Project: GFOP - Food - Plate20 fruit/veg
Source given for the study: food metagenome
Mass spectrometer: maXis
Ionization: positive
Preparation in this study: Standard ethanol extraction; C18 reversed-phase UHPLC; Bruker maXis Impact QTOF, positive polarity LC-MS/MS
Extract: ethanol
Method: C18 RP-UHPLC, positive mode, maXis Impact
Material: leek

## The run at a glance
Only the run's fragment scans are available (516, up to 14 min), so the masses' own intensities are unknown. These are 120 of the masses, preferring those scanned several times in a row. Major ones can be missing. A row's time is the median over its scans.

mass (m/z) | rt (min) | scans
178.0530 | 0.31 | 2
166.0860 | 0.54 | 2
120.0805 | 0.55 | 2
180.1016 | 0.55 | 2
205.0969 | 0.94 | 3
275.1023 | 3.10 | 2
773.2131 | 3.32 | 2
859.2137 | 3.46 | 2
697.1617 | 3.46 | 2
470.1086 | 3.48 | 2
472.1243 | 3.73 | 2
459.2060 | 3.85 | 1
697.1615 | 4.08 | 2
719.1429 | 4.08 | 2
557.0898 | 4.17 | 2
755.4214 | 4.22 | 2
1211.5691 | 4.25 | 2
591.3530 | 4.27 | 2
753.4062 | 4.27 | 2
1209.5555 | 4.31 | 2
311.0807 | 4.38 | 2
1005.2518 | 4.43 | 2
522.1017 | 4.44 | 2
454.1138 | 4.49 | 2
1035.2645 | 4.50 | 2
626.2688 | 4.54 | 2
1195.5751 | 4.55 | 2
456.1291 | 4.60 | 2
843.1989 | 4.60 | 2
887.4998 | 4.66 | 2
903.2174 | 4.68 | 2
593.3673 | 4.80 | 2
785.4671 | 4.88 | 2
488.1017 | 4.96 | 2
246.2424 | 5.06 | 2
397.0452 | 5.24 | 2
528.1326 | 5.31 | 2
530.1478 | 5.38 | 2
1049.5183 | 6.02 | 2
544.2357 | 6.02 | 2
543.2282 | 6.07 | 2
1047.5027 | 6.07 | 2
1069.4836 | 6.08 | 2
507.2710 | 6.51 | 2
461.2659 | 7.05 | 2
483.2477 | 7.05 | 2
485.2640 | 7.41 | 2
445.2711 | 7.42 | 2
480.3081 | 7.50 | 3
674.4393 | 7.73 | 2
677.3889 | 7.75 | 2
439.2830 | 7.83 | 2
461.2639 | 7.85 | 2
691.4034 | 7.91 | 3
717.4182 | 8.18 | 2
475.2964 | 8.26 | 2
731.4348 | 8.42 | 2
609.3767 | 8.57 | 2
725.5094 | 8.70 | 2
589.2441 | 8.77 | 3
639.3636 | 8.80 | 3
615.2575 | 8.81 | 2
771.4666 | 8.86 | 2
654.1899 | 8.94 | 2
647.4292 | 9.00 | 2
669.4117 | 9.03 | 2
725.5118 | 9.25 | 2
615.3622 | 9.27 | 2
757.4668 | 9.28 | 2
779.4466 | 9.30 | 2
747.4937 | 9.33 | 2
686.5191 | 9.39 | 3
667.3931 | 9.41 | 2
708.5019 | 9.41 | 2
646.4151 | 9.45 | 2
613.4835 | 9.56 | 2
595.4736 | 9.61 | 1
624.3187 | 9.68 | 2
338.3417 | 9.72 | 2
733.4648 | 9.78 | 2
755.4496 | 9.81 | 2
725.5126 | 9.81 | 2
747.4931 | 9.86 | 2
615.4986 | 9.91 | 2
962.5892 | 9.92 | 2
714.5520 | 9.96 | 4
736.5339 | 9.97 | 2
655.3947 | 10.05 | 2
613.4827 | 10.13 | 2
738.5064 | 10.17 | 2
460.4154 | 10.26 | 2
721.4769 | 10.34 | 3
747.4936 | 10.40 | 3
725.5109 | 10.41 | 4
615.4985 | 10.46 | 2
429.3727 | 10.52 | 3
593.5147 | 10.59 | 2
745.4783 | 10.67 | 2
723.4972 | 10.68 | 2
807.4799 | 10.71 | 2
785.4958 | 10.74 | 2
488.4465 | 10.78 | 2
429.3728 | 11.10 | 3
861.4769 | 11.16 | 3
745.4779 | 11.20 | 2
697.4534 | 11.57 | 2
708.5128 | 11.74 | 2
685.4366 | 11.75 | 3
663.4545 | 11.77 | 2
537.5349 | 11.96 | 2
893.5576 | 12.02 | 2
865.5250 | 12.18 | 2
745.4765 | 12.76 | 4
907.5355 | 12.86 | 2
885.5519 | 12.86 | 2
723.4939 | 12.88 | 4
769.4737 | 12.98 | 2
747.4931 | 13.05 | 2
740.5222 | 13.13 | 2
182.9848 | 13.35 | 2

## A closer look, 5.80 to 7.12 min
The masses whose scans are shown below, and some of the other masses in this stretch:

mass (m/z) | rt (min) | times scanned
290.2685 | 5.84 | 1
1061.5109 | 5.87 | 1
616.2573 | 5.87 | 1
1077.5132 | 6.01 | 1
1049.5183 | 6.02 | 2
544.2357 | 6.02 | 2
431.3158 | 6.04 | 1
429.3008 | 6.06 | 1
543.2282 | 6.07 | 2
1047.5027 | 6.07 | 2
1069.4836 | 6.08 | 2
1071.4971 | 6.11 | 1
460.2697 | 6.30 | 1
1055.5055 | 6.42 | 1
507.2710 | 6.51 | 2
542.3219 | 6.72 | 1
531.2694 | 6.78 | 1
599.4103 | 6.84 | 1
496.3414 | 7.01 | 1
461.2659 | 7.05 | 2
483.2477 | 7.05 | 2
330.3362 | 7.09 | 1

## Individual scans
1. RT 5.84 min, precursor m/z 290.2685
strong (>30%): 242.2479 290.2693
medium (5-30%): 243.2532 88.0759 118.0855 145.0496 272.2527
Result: Ion C16H36NO3+, likely [M+H]+ of C16H35NO3; structure open. Confidence 0.81. Class: Organonitrogen compounds.
Peak formulas, by exact mass:
- 290.2693 = C16H36NO3+ (precursor)
- 242.2479 = C15H32NO+ (CH4O2 lost)
- 118.0855 = C5H12NO2+ (C11H24O lost)
- 88.0759 = C4H10NO+
Chance of each structure for C16H35NO3 [M+H]+:
- 46% N,N-bis(2-hydroxyethyl)dodecan-1-amine oxide, CCCCCCCCCCCC[N+]([O-])(CCO)CCO
- 54% other

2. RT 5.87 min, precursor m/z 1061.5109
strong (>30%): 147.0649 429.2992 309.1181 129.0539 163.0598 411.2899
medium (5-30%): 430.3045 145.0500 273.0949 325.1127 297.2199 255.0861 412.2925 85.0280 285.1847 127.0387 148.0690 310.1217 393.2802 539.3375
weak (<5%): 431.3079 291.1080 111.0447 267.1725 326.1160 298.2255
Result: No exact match. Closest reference: Zingiberen newsaponin, CC1CCC2(OC1)OC1CC3C4CC=C5CC(OC6OC(CO)C(OC7OC(CO)C(O)C(OC8OC(CO)C(O)C(O)C8O)C7O)C(O)C6OC6OC(C)C(O)C(O)C6O)CCC5(C)C4CCC3(C)C1C2C ([M+H]+ 1047.5371), shifted by +13.9793 (+O -H2). (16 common, 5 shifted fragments) Ion C51H81O23+, neutral C51H80O23. Suggests CH2 oxidized to a carbonyl. The scaffold is a hypothesis.
Peak formulas, by exact mass:
- 429.2992 = C27H41O4+
- 325.1127 = C12H21O10+
- 309.1181 = C12H21O9+
- 297.2199 = C21H29O+
- 291.1080 = C12H19O8+
- 285.1847 = C19H25O2+
- 255.0861 = C12H15O6+
- 163.0598 = C6H11O5+
- 147.0649 = C6H11O4+
- 145.0500 = C6H9O4+
- 129.0539 = C6H9O3+
- 127.0387 = C6H7O3+
- 111.0447 = C6H7O2+
- 85.0280 = C4H5O2+

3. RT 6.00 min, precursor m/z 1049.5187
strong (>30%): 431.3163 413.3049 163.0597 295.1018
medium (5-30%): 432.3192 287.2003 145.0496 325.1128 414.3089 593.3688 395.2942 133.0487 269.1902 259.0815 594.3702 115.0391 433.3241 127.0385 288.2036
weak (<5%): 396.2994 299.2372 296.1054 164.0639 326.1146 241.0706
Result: Tentatively Terrestrosin D, CC1CCC2(OC1)OC1CC3C4CCC5CC(OC6OC(CO)C(OC7OC(CO)C(O)C(OC8OCC(O)C(O)C8O)C7OC7OC(CO)C(O)C(O)C7O)C(O)C6O)CCC5(C)C4CC(=O)C3(C)C1C2C or a related isomer (C50H80O23, [M+H]+). Confidence 0.50. Class: Steroids and steroid derivatives.
Peak formulas, by exact mass:
- 593.3688 = C33H53O9+
- 431.3163 = C27H43O4+
- 413.3049 = C27H41O3+
- 395.2942 = C27H39O2+
- 325.1128 = C12H21O10+
- 299.2372 = C21H31O+
- 295.1018 = C11H19O9+
- 287.2003 = C19H27O2+
- 269.1902 = C19H25O+
- 259.0815 = C11H15O7+
- 163.0597 = C6H11O5+
- 145.0496 = C6H9O4+
- 133.0487 = C5H9O4+
- 127.0385 = C6H7O3+
- 115.0391 = C5H7O3+

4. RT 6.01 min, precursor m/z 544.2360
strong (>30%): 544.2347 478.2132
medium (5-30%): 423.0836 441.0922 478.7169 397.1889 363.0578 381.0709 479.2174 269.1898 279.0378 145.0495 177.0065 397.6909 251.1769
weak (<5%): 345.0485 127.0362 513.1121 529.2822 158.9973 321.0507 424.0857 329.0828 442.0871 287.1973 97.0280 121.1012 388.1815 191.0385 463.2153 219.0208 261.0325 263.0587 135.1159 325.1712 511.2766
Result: By mass alone: 145.0495 C6H9O4+, 135.1159 C10H15+, 121.1012 C9H13+, 97.0280 C5H5O2+.

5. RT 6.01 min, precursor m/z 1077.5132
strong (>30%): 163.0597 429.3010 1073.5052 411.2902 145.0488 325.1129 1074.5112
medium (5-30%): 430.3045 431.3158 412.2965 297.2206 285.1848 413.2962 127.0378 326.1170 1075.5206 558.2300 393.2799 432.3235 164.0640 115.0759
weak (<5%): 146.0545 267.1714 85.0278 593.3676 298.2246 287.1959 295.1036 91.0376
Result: Best ion formula, uncertain: C51H81O24+. Confidence 0.80.
Peak formulas, by exact mass:
- 431.3158 = C27H43O4+
- 429.3010 = C27H41O4+
- 411.2902 = C27H39O3+
- 325.1129 = C12H21O10+
- 297.2206 = C21H29O+
- 285.1848 = C19H25O2+
- 163.0597 = C6H11O5+
- 145.0488 = C6H9O4+
- 127.0378 = C6H7O3+
- 115.0759 = C6H11O2+
- 85.0278 = C4H5O2+

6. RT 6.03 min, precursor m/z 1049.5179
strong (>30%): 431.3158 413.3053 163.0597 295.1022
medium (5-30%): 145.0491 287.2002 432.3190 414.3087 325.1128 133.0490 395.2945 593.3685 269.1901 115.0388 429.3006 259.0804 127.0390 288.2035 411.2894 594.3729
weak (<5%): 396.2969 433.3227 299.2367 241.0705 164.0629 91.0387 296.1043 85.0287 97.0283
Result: Tentatively Terrestrosin D, CC1CCC2(OC1)OC1CC3C4CCC5CC(OC6OC(CO)C(OC7OC(CO)C(O)C(OC8OCC(O)C(O)C8O)C7OC7OC(CO)C(O)C(O)C7O)C(O)C6O)CCC5(C)C4CC(=O)C3(C)C1C2C or a related isomer (C50H80O23, [M+H]+). Confidence 0.50. Class: Steroids and steroid derivatives.
Peak formulas, by exact mass:
- 593.3685 = C33H53O9+
- 431.3158 = C27H43O4+
- 429.3006 = C27H41O4+
- 413.3053 = C27H41O3+
- 411.2894 = C27H39O3+
- 395.2945 = C27H39O2+
- 325.1128 = C12H21O10+
- 299.2367 = C21H31O+
- 295.1022 = C11H19O9+
- 287.2002 = C19H27O2+
- 269.1901 = C19H25O+
- 259.0804 = C11H15O7+
- 241.0705 = C11H13O6+
- 163.0597 = C6H11O5+
- 145.0491 = C6H9O4+
- 133.0490 = C5H9O4+
- 127.0390 = C6H7O3+
- 115.0388 = C5H7O3+

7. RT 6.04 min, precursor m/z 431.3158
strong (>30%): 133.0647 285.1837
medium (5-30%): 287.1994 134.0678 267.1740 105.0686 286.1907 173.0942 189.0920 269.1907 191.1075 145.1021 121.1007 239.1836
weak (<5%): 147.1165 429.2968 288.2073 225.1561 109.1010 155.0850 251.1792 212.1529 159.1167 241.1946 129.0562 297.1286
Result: Best ion formula, uncertain: C27H43O4+. Confidence 0.80.
Peak formulas, by exact mass:
- 287.1994 = C19H27O2+ (C8H16O2 lost)
- 285.1837 = C19H25O2+ (C8H18O2 lost)
- 269.1907 = C19H25O+ (C8H18O3 lost)
- 147.1165 = C11H15+
- 133.0647 = C9H9O+
- 121.1007 = C9H13+

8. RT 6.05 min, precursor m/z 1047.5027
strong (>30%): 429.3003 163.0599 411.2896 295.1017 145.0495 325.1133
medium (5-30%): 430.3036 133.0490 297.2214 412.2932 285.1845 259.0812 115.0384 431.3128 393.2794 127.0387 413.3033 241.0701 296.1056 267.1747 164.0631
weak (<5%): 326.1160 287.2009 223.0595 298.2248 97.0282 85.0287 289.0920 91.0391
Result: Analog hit: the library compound | CC1CCC2(OC1)OC1CC3C4CCC5CC(OC6OC(CO)C(OC7OC(CO)C(O)C(OC8OCC(O)C(O)C8O)C7OC7OC(CO)C(O)C(O)C7O)C(O)C6O)C(O)CC5(C)C4=CC(=O)C3(C)C1C2C | [M+H]+ | delta -15.9949 | -O. 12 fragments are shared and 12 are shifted. That gives C50H78O23 ([M+H]+). The link is tentative.
Peak formulas, by exact mass:
- 429.3003 = C27H41O4+
- 411.2896 = C27H39O3+
- 393.2794 = C27H37O2+
- 325.1133 = C12H21O10+
- 297.2214 = C21H29O+
- 295.1017 = C11H19O9+
- 285.1845 = C19H25O2+
- 259.0812 = C11H15O7+
- 241.0701 = C11H13O6+
- 163.0599 = C6H11O5+
- 145.0495 = C6H9O4+
- 133.0490 = C5H9O4+
- 127.0387 = C6H7O3+
- 115.0384 = C5H7O3+
- 97.0282 = C5H5O2+
- 91.0391 = C3H7O3+
- 85.0287 = C4H5O2+

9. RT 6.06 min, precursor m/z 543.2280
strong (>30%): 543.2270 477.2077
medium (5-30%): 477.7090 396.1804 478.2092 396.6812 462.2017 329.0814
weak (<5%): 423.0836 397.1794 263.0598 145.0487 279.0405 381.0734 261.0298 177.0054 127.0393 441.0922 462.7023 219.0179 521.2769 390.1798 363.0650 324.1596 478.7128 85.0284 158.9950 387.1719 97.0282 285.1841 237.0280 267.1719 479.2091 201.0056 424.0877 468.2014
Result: By mass alone: 127.0393 C6H7O3+, 97.0282 C5H5O2+, 85.0284 C4H5O2+.

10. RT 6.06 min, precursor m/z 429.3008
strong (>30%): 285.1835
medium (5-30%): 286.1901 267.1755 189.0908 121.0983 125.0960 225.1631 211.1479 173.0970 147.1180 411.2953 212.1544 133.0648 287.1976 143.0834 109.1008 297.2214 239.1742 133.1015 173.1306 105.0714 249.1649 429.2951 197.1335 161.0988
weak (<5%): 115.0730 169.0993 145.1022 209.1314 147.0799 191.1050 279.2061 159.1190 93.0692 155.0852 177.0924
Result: Best ion formula, uncertain: C27H41O4+. The call may need more than this one scan. Confidence 0.58.
Peak formulas, by exact mass:
- 429.2951 = C27H41O4+ (precursor)
- 297.2214 = C21H29O+ (C6H12O3 lost)
- 285.1835 = C19H25O2+ (C8H16O2 lost)
- 225.1631 = C17H21+
- 211.1479 = C16H19+
- 209.1314 = C16H17+
- 189.0908 = C12H13O2+
- 147.0799 = C10H11O+
- 133.1015 = C10H13+
- 133.0648 = C9H9O+
- 125.0960 = C8H13O+
- 109.1008 = C8H13+
- 93.0692 = C7H9+

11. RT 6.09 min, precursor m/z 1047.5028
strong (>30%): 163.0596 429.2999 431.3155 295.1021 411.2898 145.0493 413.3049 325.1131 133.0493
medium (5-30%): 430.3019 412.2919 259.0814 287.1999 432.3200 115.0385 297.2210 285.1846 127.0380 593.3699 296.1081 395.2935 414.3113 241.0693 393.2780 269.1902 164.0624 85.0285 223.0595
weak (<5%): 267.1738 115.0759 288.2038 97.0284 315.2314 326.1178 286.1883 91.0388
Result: By mass alone: 145.0493 C6H9O4+, 115.0385 C5H7O3+, 85.0285 C4H5O2+.

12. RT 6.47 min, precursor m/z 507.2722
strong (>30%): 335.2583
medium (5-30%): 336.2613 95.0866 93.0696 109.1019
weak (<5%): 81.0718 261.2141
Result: A weak lead: LPG 18:3, C24H43O9P, [M+H]+. A better scan would help confirm this. Confidence 0.69.
Peak formulas, by exact mass:
- 335.2583 = C21H35O3+ (C3H9O6P lost)
- 109.1019 = C8H13+
- 93.0696 = C7H9+

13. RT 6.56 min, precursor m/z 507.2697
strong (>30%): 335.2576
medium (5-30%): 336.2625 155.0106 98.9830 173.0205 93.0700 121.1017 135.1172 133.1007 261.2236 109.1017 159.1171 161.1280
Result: Likely the lipid LPG 18:3 (C24H43O9P, [M+H]+). Confidence 0.73.
Peak formulas, by exact mass:
- 335.2576 = C21H35O3+ (C3H9O6P lost)
- 173.0205 = C3H10O6P+
- 159.1171 = C12H15+
- 155.0106 = C3H8O5P+
- 135.1172 = C10H15+
- 133.1007 = C10H13+
- 121.1017 = C9H13+
- 109.1017 = C8H13+
- 98.9830 = H4O4P+
- 93.0700 = C7H9+

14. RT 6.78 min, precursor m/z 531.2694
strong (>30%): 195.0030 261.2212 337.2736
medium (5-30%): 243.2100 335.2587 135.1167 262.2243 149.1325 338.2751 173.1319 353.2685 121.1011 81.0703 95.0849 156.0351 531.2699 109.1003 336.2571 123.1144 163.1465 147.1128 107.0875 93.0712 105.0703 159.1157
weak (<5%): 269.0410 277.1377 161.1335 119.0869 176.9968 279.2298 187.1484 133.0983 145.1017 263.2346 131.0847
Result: By mass alone: 173.1319 C13H17+, 149.1325 C11H17+, 147.1128 C6H15N2O2+, 135.1167 C10H15+, 121.1011 C9H13+, 109.1003 C8H13+, 105.0703 C8H9+, 95.0849 C7H11+, 81.0703 C6H9+.

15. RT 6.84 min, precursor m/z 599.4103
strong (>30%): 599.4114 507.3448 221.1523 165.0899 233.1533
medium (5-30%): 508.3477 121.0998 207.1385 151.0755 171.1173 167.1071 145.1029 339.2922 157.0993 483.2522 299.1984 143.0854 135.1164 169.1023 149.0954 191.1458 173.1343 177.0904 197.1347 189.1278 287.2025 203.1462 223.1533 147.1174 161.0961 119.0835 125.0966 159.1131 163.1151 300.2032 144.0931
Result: Ion formula C40H55O4+; adduct and structure open. Confidence 0.96. Class: Prenol lipids.
Peak formulas, by exact mass:
- 599.4114 = C40H55O4+ (precursor)
- 507.3448 = C33H47O4+ (C7H8 lost)
- 233.1533 = C15H21O2+
- 221.1523 = C14H21O2+
- 207.1385 = C13H19O2+
- 189.1278 = C13H17O+
- 177.0904 = C11H13O2+
- 171.1173 = C13H15+
- 167.1071 = C10H15O2+
- 165.0899 = C10H13O2+
- 161.0961 = C11H13O+
- 151.0755 = C9H11O2+
- 149.0954 = C10H13O+
- 147.1174 = C11H15+
- 144.0931 = C11H12+•
- 143.0854 = C11H11+
- 135.1164 = C10H15+
- 125.0966 = C8H13O+

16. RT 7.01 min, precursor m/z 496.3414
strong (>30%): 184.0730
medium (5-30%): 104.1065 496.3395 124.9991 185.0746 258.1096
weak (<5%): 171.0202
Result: LPC 16:0, C24H50NO7P, [M+H]+; lysophosphatidylcholine by its class-specific fragments.
Peak formulas, by exact mass:
- 496.3395 = C24H51NO7P+ (precursor)
- 258.1096 = C8H21NO6P+
- 184.0730 = C5H15NO4P+
- 171.0202 = C7H8O3P+
- 124.9991 = C2H6O4P+
- 104.1065 = C5H14NO+

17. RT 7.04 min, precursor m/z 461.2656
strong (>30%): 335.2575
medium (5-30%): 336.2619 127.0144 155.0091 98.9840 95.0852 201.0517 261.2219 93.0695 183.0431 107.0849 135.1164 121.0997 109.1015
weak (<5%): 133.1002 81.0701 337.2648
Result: Ion C23H42O7P+, likely [M+H]+ of C23H41O7P; structure open. Confidence 1.00. Class: Glycerophospholipids.
Peak formulas, by exact mass:
- 335.2575 = C21H35O3+ (C2H7O4P lost)
- 261.2219 = C18H29O+
- 201.0517 = C5H14O6P+
- 183.0431 = C12H7O2+
- 155.0091 = C3H8O5P+
- 135.1164 = C10H15+
- 127.0144 = C2H8O4P+
- 109.1015 = C8H13+
- 107.0849 = C8H11+
- 98.9840 = H4O4P+
- 95.0852 = C7H11+
- 93.0695 = C7H9+
Chance of each structure for C23H41O7P [M+H]+:
- 44% CCC=CCC=CCC=CCCCCCCCC(=O)OCC(O)COP(=O)(O)OCC
- 4% CCC=CCC=CCC=CCCCCCCCC(=O)OC(CO)COP(=O)(O)OCC (in silico)
- 52% other

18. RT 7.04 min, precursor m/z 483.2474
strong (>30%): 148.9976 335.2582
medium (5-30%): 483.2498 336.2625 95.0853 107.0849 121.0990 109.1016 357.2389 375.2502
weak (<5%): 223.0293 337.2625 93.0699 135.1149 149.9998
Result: Comes out with scan 17, and the two masses fit one molecule, C23H41O7P, as [M+H]+ there and [M+Na]+ here. That would make the ion C23H41NaO7P+.
Peak formulas, by exact mass:
- 483.2498 = C23H41NaO7P+ (precursor)
- 375.2502 = C21H36NaO4+ (C2H5O3P lost)
- 335.2582 = C21H35O3+ (C2H6NaO4P lost)
- 148.9976 = C2H7NaO4P+
- 109.1016 = C8H13+
- 107.0849 = C8H11+
- 95.0853 = C7H11+
- 93.0699 = C7H9+
Chance of each structure for C23H41O7P [M+Na]+:
- 43% CCC=CCC=CCC=CCCCCCCCC(=O)OCC(O)COP(=O)(O)OCC
- 3% CCC=CCC=CCC=CCCCCCCCC(=O)OC(CO)COP(=O)(O)OCC (in silico)
- 54% other

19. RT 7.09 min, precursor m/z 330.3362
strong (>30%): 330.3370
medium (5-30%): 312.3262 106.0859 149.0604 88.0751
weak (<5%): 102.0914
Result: Ion C20H44NO2+, likely [M+H]+ of C20H43NO2; structure open. Confidence 0.73.
Peak formulas, by exact mass:
- 330.3370 = C20H44NO2+ (precursor)
- 312.3262 = C20H42NO+ (H2O lost)
- 106.0859 = C4H12NO2+
- 102.0914 = C5H12NO+
- 88.0751 = C4H10NO+
Chance of each structure for C20H43NO2 [M+H]+:
- 47% 2-[hexadecyl(2-hydroxyethyl)amino]ethanol, CCCCCCCCCCCCCCCCN(CCO)CCO
- 53% other

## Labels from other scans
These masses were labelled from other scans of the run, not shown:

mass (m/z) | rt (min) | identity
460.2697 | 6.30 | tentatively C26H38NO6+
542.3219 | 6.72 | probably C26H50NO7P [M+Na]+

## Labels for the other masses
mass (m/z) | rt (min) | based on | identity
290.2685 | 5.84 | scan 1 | probably C16H35NO3 [M+H]+
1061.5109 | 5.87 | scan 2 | probably C51H80O23 [M+H]+
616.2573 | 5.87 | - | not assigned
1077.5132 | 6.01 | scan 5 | tentatively C51H81O24+
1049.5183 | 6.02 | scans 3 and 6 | tentatively Terrestrosin D or an isomer, C50H80O23 [M+H]+
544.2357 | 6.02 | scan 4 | not assigned
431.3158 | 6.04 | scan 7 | tentatively C27H43O4+
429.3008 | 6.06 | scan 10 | tentatively C27H41O4+
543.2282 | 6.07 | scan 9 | not assigned
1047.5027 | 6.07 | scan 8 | probably C50H78O23 [M+H]+
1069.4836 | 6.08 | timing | probably [M+Na]+ of the molecule that gives 1047.5027 (C50H78O23)
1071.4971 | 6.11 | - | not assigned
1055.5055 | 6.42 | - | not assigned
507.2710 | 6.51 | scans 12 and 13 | likely LPG 18:3, C24H43O9P [M+H]+
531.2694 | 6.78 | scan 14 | not assigned
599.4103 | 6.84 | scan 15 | C40H55O4+
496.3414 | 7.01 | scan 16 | LPC 16:0, C24H50NO7P [M+H]+
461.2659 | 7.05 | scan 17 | probably C23H41O7P [M+H]+
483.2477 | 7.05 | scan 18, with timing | probably [M+Na]+ of the molecule that gives 461.2659 (C23H41O7P)
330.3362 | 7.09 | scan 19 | probably C20H43NO2 [M+H]+

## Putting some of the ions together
- At 6.07 min, 2 masses probably come from one molecule, C50H78O23: 1047.5027 [M+H]+ and 1069.4836 [M+Na]+.
- At 7.05 min, 2 masses probably come from one molecule, C23H41O7P: 461.2659 [M+H]+ and 483.2477 [M+Na]+.